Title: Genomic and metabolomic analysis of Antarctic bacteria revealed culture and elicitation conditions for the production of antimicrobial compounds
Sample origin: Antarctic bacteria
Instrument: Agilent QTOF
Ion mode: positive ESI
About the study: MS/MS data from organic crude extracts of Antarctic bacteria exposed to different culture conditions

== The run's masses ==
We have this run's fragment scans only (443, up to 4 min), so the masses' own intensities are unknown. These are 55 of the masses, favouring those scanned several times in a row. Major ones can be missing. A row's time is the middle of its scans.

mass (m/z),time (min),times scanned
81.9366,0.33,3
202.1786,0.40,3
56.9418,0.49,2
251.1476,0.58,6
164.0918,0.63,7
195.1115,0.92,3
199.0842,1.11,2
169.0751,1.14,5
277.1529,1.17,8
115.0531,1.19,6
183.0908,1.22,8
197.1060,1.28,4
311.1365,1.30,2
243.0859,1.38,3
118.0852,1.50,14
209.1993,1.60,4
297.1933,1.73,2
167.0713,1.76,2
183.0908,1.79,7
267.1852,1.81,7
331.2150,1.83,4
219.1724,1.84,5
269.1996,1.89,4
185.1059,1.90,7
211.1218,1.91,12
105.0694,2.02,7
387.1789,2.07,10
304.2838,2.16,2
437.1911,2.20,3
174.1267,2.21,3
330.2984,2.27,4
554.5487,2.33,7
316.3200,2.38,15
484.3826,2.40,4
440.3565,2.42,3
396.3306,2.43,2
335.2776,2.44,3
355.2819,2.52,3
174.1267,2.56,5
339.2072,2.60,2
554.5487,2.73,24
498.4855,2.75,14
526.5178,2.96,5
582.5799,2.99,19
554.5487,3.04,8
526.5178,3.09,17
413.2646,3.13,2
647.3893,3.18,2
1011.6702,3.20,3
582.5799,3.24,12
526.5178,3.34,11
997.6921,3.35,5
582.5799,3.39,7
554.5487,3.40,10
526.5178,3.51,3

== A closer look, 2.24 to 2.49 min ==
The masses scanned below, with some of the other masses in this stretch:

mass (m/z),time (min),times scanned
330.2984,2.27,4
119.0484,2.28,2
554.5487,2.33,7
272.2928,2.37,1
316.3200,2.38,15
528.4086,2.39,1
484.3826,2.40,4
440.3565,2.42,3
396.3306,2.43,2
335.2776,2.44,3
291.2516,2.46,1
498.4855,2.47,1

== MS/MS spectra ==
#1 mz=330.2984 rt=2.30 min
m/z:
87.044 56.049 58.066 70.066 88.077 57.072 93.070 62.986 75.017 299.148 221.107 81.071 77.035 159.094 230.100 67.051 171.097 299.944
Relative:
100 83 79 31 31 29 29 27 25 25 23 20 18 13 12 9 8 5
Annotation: Tentative composition C19H40NO3+. Estimated probability 0.79.
Fragment ions: 93.070 C7H9+; 88.077 C4H10NO+; 87.044 C4H7O2+; 81.071 C6H9+; 70.066 C4H8N+; 58.066 C3H8N+; 56.049 C3H6N+
Structure candidates, most likely first: Penaresidin A, CCC(C)C(O)CCCCCCCCCCC1NC(CO)C1O as [M+H]+ (0.11); 2-acetyloxyethyl-(dodecoxymethyl)-dimethylazanium, CCCCCCCCCCCCOC[N+](C)(C)CCOC(C)=O as [M]+ (0.03); none of these (0.86)

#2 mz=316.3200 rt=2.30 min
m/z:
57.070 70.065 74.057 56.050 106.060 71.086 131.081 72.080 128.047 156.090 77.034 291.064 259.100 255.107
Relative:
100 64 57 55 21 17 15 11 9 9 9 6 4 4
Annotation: Likely formula C19H41NO2 ([M+H]+, ion C19H42NO2+). Estimated probability 0.84.
Fragment ions: 72.080 C4H10N+; 71.086 C5H11+; 70.065 C4H8N+; 57.070 C4H9+; 56.050 C3H6N+
Structure candidates for C19H41NO2 [M+H]+, most likely first: 2-[2-hydroxyethyl(pentadecyl)amino]ethanol, CCCCCCCCCCCCCCCN(CCO)CCO (0.33); none of these (0.67)

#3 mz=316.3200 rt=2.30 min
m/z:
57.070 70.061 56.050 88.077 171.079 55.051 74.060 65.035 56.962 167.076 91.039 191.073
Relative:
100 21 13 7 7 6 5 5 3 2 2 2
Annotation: Tentatively 2-[2-hydroxyethyl(pentadecyl)amino]ethanol, CCCCCCCCCCCCCCCN(CCO)CCO or a related isomer (C19H41NO2, [M+H]+). Estimated probability 0.53. Likely class: Organonitrogen compounds.
Fragment ions: 88.077 C4H10NO+; 74.060 C3H8NO+; 57.070 C4H9+; 56.050 C3H6N+

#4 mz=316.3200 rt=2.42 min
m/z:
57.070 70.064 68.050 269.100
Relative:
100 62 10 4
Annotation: The ion is C19H42NO2+. A better scan would help confirm this. Estimated probability 0.98.
Fragment ions: 70.064 C4H8N+; 68.050 C4H6N+; 57.070 C4H9+

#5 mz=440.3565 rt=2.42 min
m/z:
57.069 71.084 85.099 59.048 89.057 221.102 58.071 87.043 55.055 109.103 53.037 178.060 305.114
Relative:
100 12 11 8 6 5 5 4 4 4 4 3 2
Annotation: Likely formula C22H46O7 ([M+NH4]+, ion C22H50NO7+). Estimated probability 0.82. Likely class: Organooxygen compounds.
Fragment ions: 221.102 C9H17O6+; 87.043 C4H7O2+; 71.084 C5H11+; 59.048 C3H7O+; 57.069 C4H9+
Structure candidates for C22H46O7 [M+NH4]+, most likely first: CCCCCCCCCCOCCOCCOCCOCCOCCOCCO (0.50); none of these (0.50)

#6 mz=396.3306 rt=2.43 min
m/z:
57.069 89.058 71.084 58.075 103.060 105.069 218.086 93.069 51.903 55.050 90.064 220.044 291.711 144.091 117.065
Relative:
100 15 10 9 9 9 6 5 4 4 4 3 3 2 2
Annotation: Tentative composition C20H46NO6+. Estimated probability 0.68.
Fragment ions: 105.069 C8H9+; 93.069 C7H9+; 89.058 C4H9O2+; 71.084 C5H11+; 57.069 C4H9+
Structure candidates for C20H42O6 [M+NH4]+, most likely first: 2-[2-[2-[2-(2-decoxyethoxy)ethoxy]ethoxy]ethoxy]ethanol, CCCCCCCCCCOCCOCCOCCOCCOCCO (0.16); CCCCC(CC)CCCOCCOCCOCCOCCOCCO (0.06); CCCCCCC(C)CCOCCOCCOCCOCCOCCO (0.04); none of these (0.74)

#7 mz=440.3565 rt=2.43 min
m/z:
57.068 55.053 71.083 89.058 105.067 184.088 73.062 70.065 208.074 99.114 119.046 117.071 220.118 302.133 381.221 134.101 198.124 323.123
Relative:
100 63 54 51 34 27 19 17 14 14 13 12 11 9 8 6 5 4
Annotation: Tentatively CCCCCCCCCCOCCOCCOCCOCCOCCOCCO or a related isomer (C22H46O7, [M+NH4]+).

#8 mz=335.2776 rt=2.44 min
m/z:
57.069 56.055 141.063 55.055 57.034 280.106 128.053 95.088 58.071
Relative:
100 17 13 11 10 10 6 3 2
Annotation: Likely formula C18H38O5 ([M+H]+, ion C18H39O5+). A better scan would help confirm this. Estimated probability 0.92.
Fragment ions: 57.069 C4H9+; 57.034 C3H5O+; 55.055 C4H7+
Structure candidates for C18H38O5 [M+H]+, most likely first: 2-[2-[2-(2-decoxyethoxy)ethoxy]ethoxy]ethanol, CCCCCCCCCCOCCOCCOCCOCCO (0.42); 2-[2-[2-[2-(3-methylnonoxy)ethoxy]ethoxy]ethoxy]ethanol, CCCCCCC(C)CCOCCOCCOCCOCCO (0.05); none of these (0.53)

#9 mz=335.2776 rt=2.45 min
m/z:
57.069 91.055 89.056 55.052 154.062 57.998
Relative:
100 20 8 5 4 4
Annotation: Likely formula C18H38O5 ([M+H]+, ion C18H39O5+). Estimated probability 0.92. Likely class: Organooxygen compounds. A better scan would help confirm this.
Fragment ions: 91.055 C7H7+; 57.069 C4H9+; 55.052 C4H7+
Structure candidates for C18H38O5 [M+H]+, most likely first: 2-[2-[2-(2-decoxyethoxy)ethoxy]ethoxy]ethanol, CCCCCCCCCCOCCOCCOCCOCCO (0.42); 2-[2-[2-[2-(3-methylnonoxy)ethoxy]ethoxy]ethoxy]ethanol, CCCCCCC(C)CCOCCOCCOCCOCCO (0.05); none of these (0.53)

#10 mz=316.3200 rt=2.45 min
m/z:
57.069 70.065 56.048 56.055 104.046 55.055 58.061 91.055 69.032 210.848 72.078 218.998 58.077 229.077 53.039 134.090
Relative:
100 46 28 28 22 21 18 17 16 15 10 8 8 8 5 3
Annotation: Tentative composition C19H42NO2+. Estimated probability 0.86.
Fragment ions: 70.065 C4H8N+; 69.032 C4H5O+; 57.069 C4H9+; 56.048 C3H6N+; 55.055 C4H7+; 53.039 C4H5+
Structure candidates, most likely first: 3-[3-hydroxypropyl(tridecyl)amino]propan-1-ol, CCCCCCCCCCCCCN(CCCO)CCCO as [M+H]+ (0.17); Isopropyl palmitate, CCCCCCCCCCCCCCCC(=O)OC(C)C as [M+NH4]+ (0.05); none of these (0.78)

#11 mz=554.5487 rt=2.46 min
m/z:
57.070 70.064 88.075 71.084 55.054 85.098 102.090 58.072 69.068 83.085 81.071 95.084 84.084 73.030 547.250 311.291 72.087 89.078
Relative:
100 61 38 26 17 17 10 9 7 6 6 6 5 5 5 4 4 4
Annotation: Tentative composition C35H72NO3+. Estimated probability 0.88.
Fragment ions: 311.291 C20H39O2+; 95.084 C7H11+; 83.085 C6H11+; 81.071 C6H9+; 73.030 C3H5O2+; 71.084 C5H11+; 69.068 C5H9+; 57.070 C4H9+; 55.054 C4H7+

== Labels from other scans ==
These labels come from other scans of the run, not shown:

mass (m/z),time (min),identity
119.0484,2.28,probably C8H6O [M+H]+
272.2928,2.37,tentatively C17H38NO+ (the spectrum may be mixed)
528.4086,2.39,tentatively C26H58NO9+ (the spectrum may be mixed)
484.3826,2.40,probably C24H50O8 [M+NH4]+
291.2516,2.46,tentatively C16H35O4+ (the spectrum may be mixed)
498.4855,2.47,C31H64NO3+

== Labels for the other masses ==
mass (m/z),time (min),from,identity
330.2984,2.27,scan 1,tentatively C19H40NO3+
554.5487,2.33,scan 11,tentatively C35H72NO3+
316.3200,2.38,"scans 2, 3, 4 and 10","tentatively 2-[2-hydroxyethyl(pentadecyl)amino]ethanol or an isomer, C19H41NO2 [M+H]+, usually a lab contaminant"
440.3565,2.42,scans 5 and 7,"tentatively CCCCCCCCCCOCCOCCOCCOCCOCCOCCO or an isomer, C22H46O7 [M+NH4]+, usually a lab contaminant"
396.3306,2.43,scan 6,tentatively C20H46NO6+
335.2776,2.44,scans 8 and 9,probably C18H38O5 [M+H]+